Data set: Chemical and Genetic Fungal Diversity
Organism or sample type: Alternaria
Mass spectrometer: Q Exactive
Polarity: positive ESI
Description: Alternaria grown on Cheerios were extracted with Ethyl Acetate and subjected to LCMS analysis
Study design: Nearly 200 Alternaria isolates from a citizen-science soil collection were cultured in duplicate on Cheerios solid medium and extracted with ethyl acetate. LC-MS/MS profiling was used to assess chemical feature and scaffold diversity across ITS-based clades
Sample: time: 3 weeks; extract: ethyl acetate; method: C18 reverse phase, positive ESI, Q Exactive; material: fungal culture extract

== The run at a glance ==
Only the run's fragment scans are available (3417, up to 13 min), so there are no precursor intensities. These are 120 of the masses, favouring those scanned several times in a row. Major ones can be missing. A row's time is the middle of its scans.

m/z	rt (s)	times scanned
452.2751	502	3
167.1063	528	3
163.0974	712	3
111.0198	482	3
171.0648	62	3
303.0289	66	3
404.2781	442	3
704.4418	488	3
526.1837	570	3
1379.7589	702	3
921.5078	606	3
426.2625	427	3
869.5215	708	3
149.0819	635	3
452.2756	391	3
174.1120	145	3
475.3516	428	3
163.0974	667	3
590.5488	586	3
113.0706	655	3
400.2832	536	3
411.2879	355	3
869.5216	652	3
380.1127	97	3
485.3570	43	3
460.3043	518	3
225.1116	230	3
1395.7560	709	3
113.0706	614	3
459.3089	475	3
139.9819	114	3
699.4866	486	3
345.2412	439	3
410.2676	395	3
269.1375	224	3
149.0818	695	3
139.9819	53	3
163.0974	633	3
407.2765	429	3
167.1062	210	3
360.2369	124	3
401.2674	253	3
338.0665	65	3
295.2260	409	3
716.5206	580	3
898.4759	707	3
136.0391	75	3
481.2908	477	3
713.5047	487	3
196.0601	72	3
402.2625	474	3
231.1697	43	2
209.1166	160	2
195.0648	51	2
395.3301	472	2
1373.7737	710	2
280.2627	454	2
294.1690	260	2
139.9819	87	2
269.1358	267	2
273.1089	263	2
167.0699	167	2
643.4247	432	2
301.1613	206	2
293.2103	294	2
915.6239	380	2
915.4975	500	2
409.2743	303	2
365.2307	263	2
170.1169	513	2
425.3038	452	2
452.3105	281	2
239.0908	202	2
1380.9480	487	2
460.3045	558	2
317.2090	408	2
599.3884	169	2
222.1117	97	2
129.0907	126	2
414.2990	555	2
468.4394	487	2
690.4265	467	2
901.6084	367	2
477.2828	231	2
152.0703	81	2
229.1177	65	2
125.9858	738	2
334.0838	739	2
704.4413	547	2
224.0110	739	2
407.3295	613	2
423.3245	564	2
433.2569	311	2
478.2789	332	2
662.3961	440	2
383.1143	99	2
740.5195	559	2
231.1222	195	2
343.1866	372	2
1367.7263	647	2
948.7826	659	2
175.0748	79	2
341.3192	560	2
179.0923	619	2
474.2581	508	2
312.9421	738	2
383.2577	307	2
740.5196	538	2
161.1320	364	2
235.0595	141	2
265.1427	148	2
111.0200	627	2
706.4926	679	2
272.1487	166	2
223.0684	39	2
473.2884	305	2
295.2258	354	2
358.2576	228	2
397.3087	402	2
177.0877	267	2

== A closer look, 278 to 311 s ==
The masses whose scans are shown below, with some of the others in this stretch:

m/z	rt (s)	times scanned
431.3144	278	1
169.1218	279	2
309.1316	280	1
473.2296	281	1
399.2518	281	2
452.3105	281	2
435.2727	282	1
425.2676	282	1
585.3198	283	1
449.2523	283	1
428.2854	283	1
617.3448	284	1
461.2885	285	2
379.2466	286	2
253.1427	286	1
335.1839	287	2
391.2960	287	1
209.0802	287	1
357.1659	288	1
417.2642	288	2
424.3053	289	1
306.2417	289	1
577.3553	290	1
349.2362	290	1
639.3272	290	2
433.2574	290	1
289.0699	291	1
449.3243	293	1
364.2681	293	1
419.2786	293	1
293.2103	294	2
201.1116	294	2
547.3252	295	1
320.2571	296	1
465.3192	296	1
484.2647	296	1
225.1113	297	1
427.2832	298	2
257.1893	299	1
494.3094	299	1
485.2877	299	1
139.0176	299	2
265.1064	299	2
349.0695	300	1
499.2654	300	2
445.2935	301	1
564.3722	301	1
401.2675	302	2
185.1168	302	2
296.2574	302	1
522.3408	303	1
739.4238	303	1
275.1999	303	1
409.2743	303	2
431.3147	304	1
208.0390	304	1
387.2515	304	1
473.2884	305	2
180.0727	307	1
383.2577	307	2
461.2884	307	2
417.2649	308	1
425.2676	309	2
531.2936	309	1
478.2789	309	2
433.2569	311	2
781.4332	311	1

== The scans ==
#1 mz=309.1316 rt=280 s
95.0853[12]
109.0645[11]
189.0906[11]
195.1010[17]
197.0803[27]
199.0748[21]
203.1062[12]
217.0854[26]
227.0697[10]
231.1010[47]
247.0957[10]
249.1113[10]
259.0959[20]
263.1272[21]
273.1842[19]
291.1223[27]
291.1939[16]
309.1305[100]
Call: Candidate ion formulas, none certain: C16H21O6+ 0.88. If right, neutral C16H20O6, [M+H]+. If C16H21O6+: assigned product ions: 291.1223 C16H19O5+, 263.1272 C15H19O4+, 259.0959 C15H15O4+, 249.1113 C14H17O4+, 247.0957 C14H15O4+, 231.1010 C14H15O3+, 227.0697 C14H11O3+, 217.0854 C13H13O3+, 203.1062 C13H15O2+, 199.0748 C13H11O2+, 197.0803 C10H13O4+, 195.1010 C11H15O3+, 189.0906 C12H13O2+, 109.0645 C7H9O+, 95.0853 C7H11+. Precursor loses H2O to 291.1223, CH2O2 to 263.1272, C2H4O2 to 249.1113.

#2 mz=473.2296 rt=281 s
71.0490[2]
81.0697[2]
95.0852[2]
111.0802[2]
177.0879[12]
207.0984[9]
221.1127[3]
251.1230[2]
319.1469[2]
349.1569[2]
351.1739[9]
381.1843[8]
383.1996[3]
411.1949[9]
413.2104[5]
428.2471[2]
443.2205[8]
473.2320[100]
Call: Ion formula probably C17H34N6NaO8+. Estimated probability 0.67.
Assigned peaks:
  71.0490 = C4H7O+
  81.0697 = C6H9+
  95.0852 = C7H11+
  111.0802 = C7H11O+
  221.1127 = C8H17N2O5+
  319.1469 = C11H24N2NaO7+
  349.1569 = C12H26N2NaO8+
  381.1843 = C14H26N6NaO5+ (C3H8O3 lost)
  383.1996 = C14H28N6NaO5+ (C3H6O3 lost)
  411.1949 = C15H28N6NaO6+ (C2H6O2 lost)
  413.2104 = C15H30N6NaO6+ (C2H4O2 lost)
  443.2205 = C16H32N6NaO7+ (CH2O lost)
  473.2320 = C17H34N6NaO8+ (precursor)

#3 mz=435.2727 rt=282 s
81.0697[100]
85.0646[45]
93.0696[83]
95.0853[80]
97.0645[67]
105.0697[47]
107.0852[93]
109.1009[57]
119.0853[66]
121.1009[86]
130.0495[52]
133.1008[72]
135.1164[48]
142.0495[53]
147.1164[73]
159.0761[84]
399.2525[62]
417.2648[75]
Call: Precursor loses 2 H2O to 399.2525. Fragments with one fitting formula: 159.0761 C6H11N2O3+, 147.1164 C11H15+, 142.0495 C6H8NO3+, 135.1164 C10H15+, 133.1008 C10H13+, 130.0495 C5H8NO3+, 119.0853 C9H11+, 109.1009 C8H13+, 107.0852 C8H11+, 105.0697 C8H9+, 97.0645 C6H9O+, 95.0853 C7H11+, 93.0696 C7H9+, 85.0646 C5H9O+, 81.0697 C6H9+.

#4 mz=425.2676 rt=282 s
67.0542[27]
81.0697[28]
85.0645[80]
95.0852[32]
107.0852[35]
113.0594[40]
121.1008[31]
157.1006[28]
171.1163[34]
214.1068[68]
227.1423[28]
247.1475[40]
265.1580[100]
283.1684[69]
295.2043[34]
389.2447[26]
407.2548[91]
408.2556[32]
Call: Fragments with one fitting formula: 171.1163 C13H15+, 157.1006 C12H13+, 113.0594 C6H9O2+, 107.0852 C8H11+, 95.0852 C7H11+, 85.0645 C5H9O+, 81.0697 C6H9+, 67.0542 C5H7+.

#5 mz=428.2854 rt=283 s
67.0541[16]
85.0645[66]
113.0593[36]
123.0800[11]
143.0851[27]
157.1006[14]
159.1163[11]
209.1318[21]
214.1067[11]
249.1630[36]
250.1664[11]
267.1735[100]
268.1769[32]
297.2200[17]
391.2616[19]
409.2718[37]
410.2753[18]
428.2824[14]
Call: Ion formula probably C27H39O4+. What was isolated is the M+1 isotope of that ion. Estimated probability 0.76.

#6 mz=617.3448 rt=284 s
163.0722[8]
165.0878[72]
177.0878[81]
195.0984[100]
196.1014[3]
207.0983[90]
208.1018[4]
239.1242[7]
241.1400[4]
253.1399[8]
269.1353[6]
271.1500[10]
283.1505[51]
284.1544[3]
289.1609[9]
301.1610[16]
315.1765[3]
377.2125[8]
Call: Ion formula probably C23H45N12O8+. Estimated probability 0.60.
Assigned peaks:
  163.0722 = C6H7N6+
  165.0878 = C6H9N6+
  177.0878 = C7H9N6+
  195.0984 = C7H11N6O+
  207.0983 = C8H11N6O+
  239.1242 = C9H15N6O2+
  253.1399 = C10H17N6O2+
  269.1353 = C10H17N6O3+
  283.1505 = C11H19N6O3+
  289.1609 = C10H21N6O4+
  301.1610 = C11H21N6O4+
  377.2125 = C14H29N6O6+
Ranked candidates for C23H44N12O8 [M+H]+:
  COCN(COC)c1nc(NCNc2nc(N(COC)COC)nc(N(COC)COC)n2)nc(N(COC)COC)n1: 0.21
  none of these: 0.79

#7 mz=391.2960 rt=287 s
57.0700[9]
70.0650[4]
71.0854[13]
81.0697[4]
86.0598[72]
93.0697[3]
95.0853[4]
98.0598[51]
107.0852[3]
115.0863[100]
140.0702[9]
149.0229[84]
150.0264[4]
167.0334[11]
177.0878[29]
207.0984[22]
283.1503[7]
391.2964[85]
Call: Ion formula probably C23H39N2O3+. Estimated probability 0.61.
Assigned peaks:
  57.0700 = C4H9+
  70.0650 = C4H8N+
  71.0854 = C5H11+
  86.0598 = C4H8NO+
  95.0853 = C7H11+
  98.0598 = C5H8NO+
  115.0863 = C5H11N2O+
  140.0702 = C7H10NO2+
  149.0229 = C8H5O3+
  391.2964 = C23H39N2O3+ (precursor)

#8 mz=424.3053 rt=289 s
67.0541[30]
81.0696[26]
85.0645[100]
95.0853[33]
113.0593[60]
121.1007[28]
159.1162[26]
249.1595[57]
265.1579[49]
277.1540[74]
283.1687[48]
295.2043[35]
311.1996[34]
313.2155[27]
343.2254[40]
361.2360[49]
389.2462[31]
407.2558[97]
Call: C24H42NO5+; most likely C24H38O5 as [M+NH4]+. No structure assigned. Estimated probability 0.79.
Assigned peaks:
  67.0541 = C5H7+
  81.0696 = C6H9+
  85.0645 = C5H9O+
  95.0853 = C7H11+
  113.0593 = C6H9O2+
  159.1162 = C12H15+
  295.2043 = C21H27O+
  311.1996 = C21H27O2+
  313.2155 = C21H29O2+
  343.2254 = C22H31O3+
  361.2360 = C22H33O4+

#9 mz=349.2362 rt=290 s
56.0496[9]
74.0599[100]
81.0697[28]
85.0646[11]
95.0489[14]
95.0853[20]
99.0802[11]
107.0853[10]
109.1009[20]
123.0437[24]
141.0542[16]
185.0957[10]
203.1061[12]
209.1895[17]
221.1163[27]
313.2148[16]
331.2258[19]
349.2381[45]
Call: C21H33O4+; most likely C21H32O4 as [M+H]+. No structure assigned. Estimated probability 0.78.
Assigned peaks:
  81.0697 = C6H9+
  85.0646 = C5H9O+
  95.0489 = C6H7O+
  95.0853 = C7H11+
  99.0802 = C6H11O+
  107.0853 = C8H11+
  109.1009 = C8H13+
  123.0437 = C7H7O2+
  141.0542 = C7H9O3+
  185.0957 = C13H13O+
  203.1061 = C13H15O2+
  209.1895 = C14H25O+
  221.1163 = C13H17O3+
  313.2148 = C21H29O2+ (2 H2O lost)
  331.2258 = C21H31O3+ (H2O lost)
  349.2381 = C21H33O4+ (precursor)

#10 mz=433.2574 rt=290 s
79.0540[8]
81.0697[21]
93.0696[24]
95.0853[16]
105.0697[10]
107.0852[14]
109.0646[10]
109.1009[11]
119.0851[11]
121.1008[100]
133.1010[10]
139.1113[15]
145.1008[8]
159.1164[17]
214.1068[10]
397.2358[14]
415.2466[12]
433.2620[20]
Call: The ion is C25H37O6+. Estimated probability 1.00.
Assigned peaks:
  79.0540 = C6H7+
  81.0697 = C6H9+
  93.0696 = C7H9+
  95.0853 = C7H11+
  105.0697 = C8H9+
  107.0852 = C8H11+
  109.0646 = C7H9O+
  109.1009 = C8H13+
  119.0851 = C9H11+
  133.1010 = C10H13+
  139.1113 = C9H15O+
  145.1008 = C11H13+
  159.1164 = C12H15+
  397.2358 = C25H33O4+ (2 H2O lost)
  415.2466 = C25H35O5+ (H2O lost)
  433.2620 = C25H37O6+ (precursor)

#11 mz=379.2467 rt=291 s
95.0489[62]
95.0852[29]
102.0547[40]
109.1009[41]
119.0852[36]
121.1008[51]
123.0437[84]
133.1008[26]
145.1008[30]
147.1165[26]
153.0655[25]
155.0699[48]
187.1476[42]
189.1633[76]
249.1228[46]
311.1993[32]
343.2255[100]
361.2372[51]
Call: C22H35O5+; most likely C22H34O5 as [M+H]+. No structure assigned. Estimated probability 0.96.
Assigned peaks:
  95.0489 = C6H7O+
  95.0852 = C7H11+
  109.1009 = C8H13+
  119.0852 = C9H11+
  123.0437 = C7H7O2+
  133.1008 = C10H13+
  145.1008 = C11H13+
  147.1165 = C11H15+
  155.0699 = C8H11O3+
  187.1476 = C14H19+
  189.1633 = C14H21+
  311.1993 = C21H27O2+
  343.2255 = C22H31O3+ (2 H2O lost)
  361.2372 = C22H33O4+ (H2O lost)

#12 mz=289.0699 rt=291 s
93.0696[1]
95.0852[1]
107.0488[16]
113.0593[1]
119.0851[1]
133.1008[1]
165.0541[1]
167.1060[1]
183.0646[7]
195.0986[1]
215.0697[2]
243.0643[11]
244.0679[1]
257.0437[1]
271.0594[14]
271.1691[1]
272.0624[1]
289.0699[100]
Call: C15H13O6+; most likely C15H12O6 as [M+H]+. No structure assigned. Estimated probability 0.96.
Assigned peaks:
  93.0696 = C7H9+
  107.0488 = C7H7O+
  165.0541 = C9H9O3+
  215.0697 = C13H11O3+ (C2H2O3 lost)
  243.0643 = C14H11O4+ (CH2O2 lost)
  257.0437 = C14H9O5+ (CH4O lost)
  271.0594 = C15H11O5+ (H2O lost)
  289.0699 = C15H13O6+ (precursor)

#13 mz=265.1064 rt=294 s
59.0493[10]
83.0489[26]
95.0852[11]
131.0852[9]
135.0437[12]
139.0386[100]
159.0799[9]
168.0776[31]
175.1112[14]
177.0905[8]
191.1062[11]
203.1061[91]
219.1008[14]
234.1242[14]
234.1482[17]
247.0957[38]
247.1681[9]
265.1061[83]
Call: The ion is C14H17O5+. Estimated probability 1.00.
Assigned peaks:
  59.0493 = C3H7O+
  83.0489 = C5H7O+
  95.0852 = C7H11+
  131.0852 = C10H11+
  135.0437 = C8H7O2+
  139.0386 = C7H7O3+
  159.0799 = C11H11O+
  168.0776 = C9H12O3+•
  175.1112 = C12H15O+ (C2H2O4 lost)
  177.0905 = C11H13O2+ (C3H4O3 lost)
  191.1062 = C12H15O2+ (C2H2O3 lost)
  203.1061 = C13H15O2+ (CH2O3 lost)
  219.1008 = C13H15O3+ (CH2O2 lost)
  247.0957 = C14H15O4+ (H2O lost)
  265.1061 = C14H17O5+ (precursor)

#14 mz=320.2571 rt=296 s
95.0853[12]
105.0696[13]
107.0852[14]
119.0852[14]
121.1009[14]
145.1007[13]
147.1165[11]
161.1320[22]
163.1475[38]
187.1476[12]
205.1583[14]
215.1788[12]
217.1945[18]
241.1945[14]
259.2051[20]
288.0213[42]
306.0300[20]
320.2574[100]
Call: The ion is C20H34NO2+. Estimated probability 0.99.
Assigned peaks:
  95.0853 = C7H11+
  105.0696 = C8H9+
  107.0852 = C8H11+
  119.0852 = C9H11+
  145.1007 = C11H13+
  147.1165 = C11H15+
  161.1320 = C12H17+
  163.1475 = C12H19+
  187.1476 = C14H19+
  205.1583 = C14H21O+
  215.1788 = C16H23+
  217.1945 = C16H25+
  241.1945 = C18H25+
  259.2051 = C18H27O+ (C2H7NO lost)
  320.2574 = C20H34NO2+ (precursor)

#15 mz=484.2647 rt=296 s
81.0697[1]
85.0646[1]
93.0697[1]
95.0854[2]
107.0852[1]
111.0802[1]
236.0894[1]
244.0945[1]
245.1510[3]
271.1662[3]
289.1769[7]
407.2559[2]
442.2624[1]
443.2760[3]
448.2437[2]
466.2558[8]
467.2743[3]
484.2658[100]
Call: C26H39NNaO6+; most likely C26H39NO6 as [M+Na]+. No structure assigned. Estimated probability 0.77.
Assigned peaks:
  81.0697 = C6H9+
  85.0646 = C5H9O+
  93.0697 = C7H9+
  95.0854 = C7H11+
  107.0852 = C8H11+
  111.0802 = C7H11O+
  236.0894 = C10H15NNaO4+
  244.0945 = C12H15NNaO3+
  245.1510 = C14H22NaO2+
  271.1662 = C16H24NaO2+
  289.1769 = C16H26NaO3+
  407.2559 = C25H36NaO3+ (CH3NO3 lost)
  466.2558 = C26H37NNaO5+ (H2O lost)
  484.2658 = C26H39NNaO6+ (precursor)
Ranked candidates for C26H39NO6 [M+Na]+:
  CC(=CC(C)C(=O)CC(O)CC1CC(=O)NC(=O)C1)C1OC(=O)CCCCC=CCCC1C: 0.11
  CC1=CCCC(C)C(O)C(C)=CC(C)C(O)C(O)CC(C)C(O)c2cc(O)cc(c2)NC1=O: 0.04
  none of these: 0.85

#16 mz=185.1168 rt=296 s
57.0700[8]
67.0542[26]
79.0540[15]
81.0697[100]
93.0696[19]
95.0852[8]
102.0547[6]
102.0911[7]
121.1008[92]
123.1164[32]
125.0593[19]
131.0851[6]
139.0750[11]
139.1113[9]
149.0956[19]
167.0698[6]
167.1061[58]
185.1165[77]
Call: C10H17O3+; most likely C10H16O3 as [M+H]+. No structure assigned. Estimated probability 0.94.
Assigned peaks:
  57.0700 = C4H9+
  67.0542 = C5H7+
  79.0540 = C6H7+
  81.0697 = C6H9+
  93.0696 = C7H9+ (C3H8O3 lost)
  95.0852 = C7H11+ (C3H6O3 lost)
  123.1164 = C9H15+ (CH2O3 lost)
  125.0593 = C7H9O2+ (C3H8O lost)
  131.0851 = C10H11+ (3 H2O lost)
  139.0750 = C8H11O2+ (C2H6O lost)
  139.1113 = C9H15O+ (CH2O2 lost)
  149.0956 = C10H13O+ (2 H2O lost)
  167.1061 = C10H15O2+ (H2O lost)
  185.1165 = C10H17O3+ (precursor)

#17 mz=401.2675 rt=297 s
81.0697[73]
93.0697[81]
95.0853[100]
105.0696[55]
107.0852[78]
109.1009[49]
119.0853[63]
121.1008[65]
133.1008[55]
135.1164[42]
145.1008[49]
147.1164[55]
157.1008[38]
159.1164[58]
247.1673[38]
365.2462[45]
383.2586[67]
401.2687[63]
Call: Level 3: related to the [M+H]+ ion of terpestacin, CC1=CCC2(C)C(=O)C(=O)C(=C(C)CO)C2CCC(C)C(O)CCC(C)=CCC1, with -H2 (-2.0157 Da). 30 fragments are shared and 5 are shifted. Formula C25H36O4, [M+H]+. Probably two fewer hydrogens (one more ring or double bond); the site is not known. Treat the relationship as a lead only.
Assigned peaks:
  81.0697 = C6H9+
  93.0697 = C7H9+
  95.0853 = C7H11+
  105.0696 = C8H9+
  107.0852 = C8H11+
  109.1009 = C8H13+
  119.0853 = C9H11+
  133.1008 = C10H13+
  135.1164 = C10H15+
  145.1008 = C11H13+
  147.1164 = C11H15+
  157.1008 = C12H13+
  159.1164 = C12H15+
  365.2462 = C25H33O2+ (2 H2O lost)
  401.2687 = C25H37O4+ (precursor)

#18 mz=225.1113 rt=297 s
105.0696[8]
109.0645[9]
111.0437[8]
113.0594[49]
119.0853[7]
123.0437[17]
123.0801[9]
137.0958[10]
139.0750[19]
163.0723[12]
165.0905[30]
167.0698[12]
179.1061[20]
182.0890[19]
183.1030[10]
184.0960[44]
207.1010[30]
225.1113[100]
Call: The ion is C12H17O4+. Estimated probability 1.00.
Assigned peaks:
  105.0696 = C8H9+
  109.0645 = C7H9O+
  111.0437 = C6H7O2+
  113.0594 = C6H9O2+
  119.0853 = C9H11+
  123.0437 = C7H7O2+
  123.0801 = C8H11O+
  137.0958 = C9H13O+ (C3H4O3 lost)
  139.0750 = C8H11O2+ (C4H6O2 lost)
  165.0905 = C10H13O2+ (C2H4O2 lost)
  167.0698 = C9H11O3+ (C3H6O lost)
  179.1061 = C11H15O2+ (CH2O2 lost)
  207.1010 = C12H15O3+ (H2O lost)
  225.1113 = C12H17O4+ (precursor)

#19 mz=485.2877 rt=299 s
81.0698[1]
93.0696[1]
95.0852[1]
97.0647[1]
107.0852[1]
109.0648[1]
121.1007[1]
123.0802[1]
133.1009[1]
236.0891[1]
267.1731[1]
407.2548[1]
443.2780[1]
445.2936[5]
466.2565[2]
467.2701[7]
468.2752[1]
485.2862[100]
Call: Ion formula probably C27H42NaO6+. This ion alone may not settle the call. Estimated probability 0.72.
Assigned peaks:
  81.0698 = C6H9+
  93.0696 = C7H9+
  95.0852 = C7H11+
  97.0647 = C6H9O+
  107.0852 = C8H11+
  109.0648 = C7H9O+
  123.0802 = C8H11O+
  133.1009 = C10H13+
  267.1731 = C19H23O+
  407.2548 = C25H36NaO3+ (C2H6O3 lost)
  443.2780 = C27H39O5+
  445.2936 = C27H41O5+ (HNaO lost)
  485.2862 = C27H42NaO6+ (precursor)

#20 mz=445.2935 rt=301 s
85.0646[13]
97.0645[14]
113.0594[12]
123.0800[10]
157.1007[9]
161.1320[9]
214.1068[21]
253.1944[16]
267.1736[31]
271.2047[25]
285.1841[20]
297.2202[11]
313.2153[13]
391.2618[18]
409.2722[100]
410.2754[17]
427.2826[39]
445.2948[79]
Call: The ion is C27H41O5+. Estimated probability 1.00.
Assigned peaks:
  85.0646 = C5H9O+
  97.0645 = C6H9O+
  113.0594 = C6H9O2+
  123.0800 = C8H11O+
  157.1007 = C12H13+
  161.1320 = C12H17+
  253.1944 = C19H25+
  267.1736 = C19H23O+
  271.2047 = C19H27O+
  285.1841 = C19H25O2+
  297.2202 = C21H29O+
  313.2153 = C21H29O2+
  391.2618 = C27H35O2+ (3 H2O lost)
  409.2722 = C27H37O3+ (2 H2O lost)
  427.2826 = C27H39O4+ (H2O lost)
  445.2948 = C27H41O5+ (precursor)

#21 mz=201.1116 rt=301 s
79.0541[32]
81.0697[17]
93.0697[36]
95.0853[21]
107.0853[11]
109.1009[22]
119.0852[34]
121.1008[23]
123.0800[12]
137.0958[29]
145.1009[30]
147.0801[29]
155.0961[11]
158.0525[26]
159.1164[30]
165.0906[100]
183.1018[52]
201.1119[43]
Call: The ion is C10H17O4+. Estimated probability 1.00.
Assigned peaks:
  79.0541 = C6H7+
  81.0697 = C6H9+
  93.0697 = C7H9+
  95.0853 = C7H11+
  107.0853 = C8H11+ (C2H6O4 lost)
  109.1009 = C8H13+ (C2H4O4 lost)
  119.0852 = C9H11+
  123.0800 = C8H11O+ (C2H6O3 lost)
  137.0958 = C9H13O+ (CH2O2 + H2O lost)
  147.0801 = C10H11O+ (3 H2O lost)
  165.0906 = C10H13O2+ (2 H2O lost)
  183.1018 = C10H15O3+ (H2O lost)
  201.1119 = C10H17O4+ (precursor)

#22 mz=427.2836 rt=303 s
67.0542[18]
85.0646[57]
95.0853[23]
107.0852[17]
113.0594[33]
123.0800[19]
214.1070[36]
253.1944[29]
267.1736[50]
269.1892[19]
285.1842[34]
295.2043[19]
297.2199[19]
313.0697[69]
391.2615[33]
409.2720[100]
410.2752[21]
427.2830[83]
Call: The ion is C27H39O4+. Estimated probability 0.99. Class: Steroids and steroid derivatives.
Assigned peaks:
  67.0542 = C5H7+
  85.0646 = C5H9O+
  95.0853 = C7H11+
  107.0852 = C8H11+
  113.0594 = C6H9O2+
  123.0800 = C8H11O+
  253.1944 = C19H25+
  267.1736 = C19H23O+
  269.1892 = C19H25O+
  285.1842 = C19H25O2+
  295.2043 = C21H27O+
  297.2199 = C21H29O+
  391.2615 = C27H35O2+ (2 H2O lost)
  409.2720 = C27H37O3+ (H2O lost)
  427.2830 = C27H39O4+ (precursor)

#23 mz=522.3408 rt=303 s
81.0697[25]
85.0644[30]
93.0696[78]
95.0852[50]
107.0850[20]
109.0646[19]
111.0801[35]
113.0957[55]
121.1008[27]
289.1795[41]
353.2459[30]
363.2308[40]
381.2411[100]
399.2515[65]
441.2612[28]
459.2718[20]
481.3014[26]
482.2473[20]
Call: Fragments with one fitting formula: 113.0957 C7H13O+, 111.0801 C7H11O+, 109.0646 C7H9O+, 107.0850 C8H11+, 95.0852 C7H11+, 93.0696 C7H9+, 85.0644 C5H9O+, 81.0697 C6H9+.

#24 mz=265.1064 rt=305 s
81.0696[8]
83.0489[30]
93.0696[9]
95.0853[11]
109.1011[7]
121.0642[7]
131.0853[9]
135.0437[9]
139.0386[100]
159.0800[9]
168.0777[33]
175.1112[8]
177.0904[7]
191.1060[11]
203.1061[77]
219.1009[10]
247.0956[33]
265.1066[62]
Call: The ion is C14H17O5+. Estimated probability 1.00.
Assigned peaks:
  81.0696 = C6H9+
  83.0489 = C5H7O+
  93.0696 = C7H9+
  95.0853 = C7H11+
  109.1011 = C8H13+
  121.0642 = C8H9O+
  131.0853 = C10H11+
  135.0437 = C8H7O2+
  139.0386 = C7H7O3+
  159.0800 = C11H11O+
  168.0777 = C9H12O3+•
  175.1112 = C12H15O+ (C2H2O4 lost)
  177.0904 = C11H13O2+ (C3H4O3 lost)
  191.1060 = C12H15O2+ (C2H2O3 lost)
  203.1061 = C13H15O2+ (CH2O3 lost)
  219.1009 = C13H15O3+ (CH2O2 lost)
  247.0956 = C14H15O4+ (H2O lost)
  265.1066 = C14H17O5+ (precursor)

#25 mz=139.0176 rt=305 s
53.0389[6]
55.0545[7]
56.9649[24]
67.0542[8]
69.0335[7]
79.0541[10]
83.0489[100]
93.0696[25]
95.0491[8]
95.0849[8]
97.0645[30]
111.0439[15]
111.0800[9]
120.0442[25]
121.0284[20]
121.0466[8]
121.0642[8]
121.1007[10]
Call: Likely calcium adduct ion: CaC4H7N2O+. A better scan would help confirm this. Estimated probability 0.77.

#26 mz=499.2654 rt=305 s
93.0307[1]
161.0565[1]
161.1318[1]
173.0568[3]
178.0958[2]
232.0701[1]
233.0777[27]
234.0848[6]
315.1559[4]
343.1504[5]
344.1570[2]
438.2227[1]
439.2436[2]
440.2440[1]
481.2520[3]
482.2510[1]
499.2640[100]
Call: C27H40NaO7+; most likely C27H40O7 as [M+Na]+. No structure assigned. Estimated probability 0.99.
Assigned peaks:
  173.0568 = C9H10NaO2+
  233.0777 = C11H14NaO4+
  234.0848 = C11H15NaO4+•
  315.1559 = C17H24NaO4+
  343.1504 = C18H24NaO5+
  439.2436 = C25H36NaO5+ (C2H4O2 lost)
  499.2640 = C27H40NaO7+ (precursor)
Ranked candidates for C27H40O7 [M+Na]+:
  asnovolin I, COC(=O)CCC1(C)C(C(C)(C)O)CCC(C)C12CC1(C)C(C)=C(C(=O)OC)C(=O)C(C)=C1O2: 0.13
  none of these: 0.87

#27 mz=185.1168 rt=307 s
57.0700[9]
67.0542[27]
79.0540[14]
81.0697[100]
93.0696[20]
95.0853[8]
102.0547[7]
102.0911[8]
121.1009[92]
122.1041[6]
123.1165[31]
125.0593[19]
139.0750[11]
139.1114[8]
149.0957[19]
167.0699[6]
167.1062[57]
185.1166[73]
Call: C10H17O3+; most likely C10H16O3 as [M+H]+. No structure assigned. Estimated probability 0.94.
Assigned peaks:
  57.0700 = C4H9+
  67.0542 = C5H7+
  79.0540 = C6H7+
  81.0697 = C6H9+
  93.0696 = C7H9+ (C3H8O3 lost)
  95.0853 = C7H11+ (C3H6O3 lost)
  123.1165 = C9H15+ (CH2O3 lost)
  125.0593 = C7H9O2+ (C3H8O lost)
  139.0750 = C8H11O2+ (C2H6O lost)
  139.1114 = C9H15O+ (CH2O2 lost)
  149.0957 = C10H13O+ (2 H2O lost)
  167.1062 = C10H15O2+ (H2O lost)
  185.1166 = C10H17O3+ (precursor)

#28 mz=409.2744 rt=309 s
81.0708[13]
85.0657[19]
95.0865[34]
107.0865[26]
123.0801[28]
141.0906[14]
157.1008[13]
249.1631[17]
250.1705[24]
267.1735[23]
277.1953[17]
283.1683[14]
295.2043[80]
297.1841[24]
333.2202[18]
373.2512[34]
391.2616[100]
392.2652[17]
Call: Ion formula probably C27H37O3+. May be an in-source fragment. Estimated probability 0.80.
Assigned peaks:
  123.0801 = C8H11O+
  141.0906 = C8H13O2+
  157.1008 = C12H13+
  249.1631 = C19H21+
  250.1705 = C19H22+•
  267.1735 = C19H23O+
  277.1953 = C21H25+
  283.1683 = C19H23O2+
  295.2043 = C21H27O+
  297.1841 = C20H25O2+
  333.2202 = C24H29O+ (C3H8O2 lost)
  373.2512 = C27H33O+ (2 H2O lost)
  391.2616 = C27H35O2+ (H2O lost)

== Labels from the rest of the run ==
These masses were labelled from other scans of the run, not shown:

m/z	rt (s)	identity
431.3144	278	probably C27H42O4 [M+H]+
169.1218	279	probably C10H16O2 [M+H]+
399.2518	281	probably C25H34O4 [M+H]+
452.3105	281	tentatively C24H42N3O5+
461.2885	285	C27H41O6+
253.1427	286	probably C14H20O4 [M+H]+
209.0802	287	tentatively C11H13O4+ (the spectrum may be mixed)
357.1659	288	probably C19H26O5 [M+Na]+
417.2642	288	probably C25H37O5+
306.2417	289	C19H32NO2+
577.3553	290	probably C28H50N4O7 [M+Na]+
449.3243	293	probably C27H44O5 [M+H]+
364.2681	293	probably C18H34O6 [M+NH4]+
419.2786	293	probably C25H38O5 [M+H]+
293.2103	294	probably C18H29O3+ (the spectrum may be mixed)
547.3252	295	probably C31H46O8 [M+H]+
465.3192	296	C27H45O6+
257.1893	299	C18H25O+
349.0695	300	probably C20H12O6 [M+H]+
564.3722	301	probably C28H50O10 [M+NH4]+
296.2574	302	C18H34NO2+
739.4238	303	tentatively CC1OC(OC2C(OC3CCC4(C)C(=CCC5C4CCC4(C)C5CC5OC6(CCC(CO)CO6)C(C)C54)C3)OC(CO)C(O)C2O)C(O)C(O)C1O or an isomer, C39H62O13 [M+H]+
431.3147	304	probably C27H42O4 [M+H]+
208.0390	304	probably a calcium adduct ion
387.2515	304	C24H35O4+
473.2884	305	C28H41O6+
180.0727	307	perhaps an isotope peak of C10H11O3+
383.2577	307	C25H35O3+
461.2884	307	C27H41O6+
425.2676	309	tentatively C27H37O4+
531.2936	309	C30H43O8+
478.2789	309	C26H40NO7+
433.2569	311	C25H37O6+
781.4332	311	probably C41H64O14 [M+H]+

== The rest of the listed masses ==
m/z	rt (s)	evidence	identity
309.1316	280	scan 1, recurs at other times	unknown (perhaps background, or a peak's tail)
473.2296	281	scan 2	tentatively C17H34N6NaO8+
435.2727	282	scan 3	unknown
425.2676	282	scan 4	unknown
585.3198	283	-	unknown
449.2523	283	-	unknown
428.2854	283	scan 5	perhaps an isotope peak of C27H39O4+
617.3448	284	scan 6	tentatively C23H45N12O8+
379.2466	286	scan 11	probably C22H34O5 [M+H]+
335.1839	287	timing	probably [M+H]+ of the molecule that gives 357.1659 (C19H26O5)
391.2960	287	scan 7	tentatively C23H39N2O3+
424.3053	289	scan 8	probably C24H38O5 [M+NH4]+
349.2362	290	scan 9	probably C21H32O4 [M+H]+
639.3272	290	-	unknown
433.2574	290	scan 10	C25H37O6+
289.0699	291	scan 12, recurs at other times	probably C15H12O6 [M+H]+ (perhaps background, or a peak's tail)
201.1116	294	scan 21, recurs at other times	C10H17O4+ (perhaps background, or a peak's tail)
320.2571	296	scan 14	C20H34NO2+
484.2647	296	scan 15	probably C26H39NO6 [M+Na]+
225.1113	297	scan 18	C12H17O4+
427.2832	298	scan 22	C27H39O4+
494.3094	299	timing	probably [M+NH4]+ of the molecule that gives 499.2654 (C27H40O7)
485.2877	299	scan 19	tentatively C27H42NaO6+
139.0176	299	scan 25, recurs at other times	probably a calcium adduct ion (perhaps background, or a peak's tail)
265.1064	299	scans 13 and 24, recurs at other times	C14H17O5+ (perhaps background, or a peak's tail)
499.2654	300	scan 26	probably C27H40O7 [M+Na]+
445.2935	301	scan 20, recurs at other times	C27H41O5+ (perhaps background, or a peak's tail)
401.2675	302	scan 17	probably C25H36O4 [M+H]+
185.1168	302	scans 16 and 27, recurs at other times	probably C10H16O3 [M+H]+ (perhaps background, or a peak's tail)
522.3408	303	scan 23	unknown
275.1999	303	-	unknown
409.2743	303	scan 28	tentatively C27H37O3+
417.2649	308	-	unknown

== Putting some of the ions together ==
- At 288 s, 2 masses probably come from one molecule, C19H26O5: 357.1659 [M+Na]+ and 335.1839 [M+H]+.
- At 300 s, 2 masses probably come from one molecule, C27H40O7: 499.2654 [M+Na]+ and 494.3094 [M+NH4]+.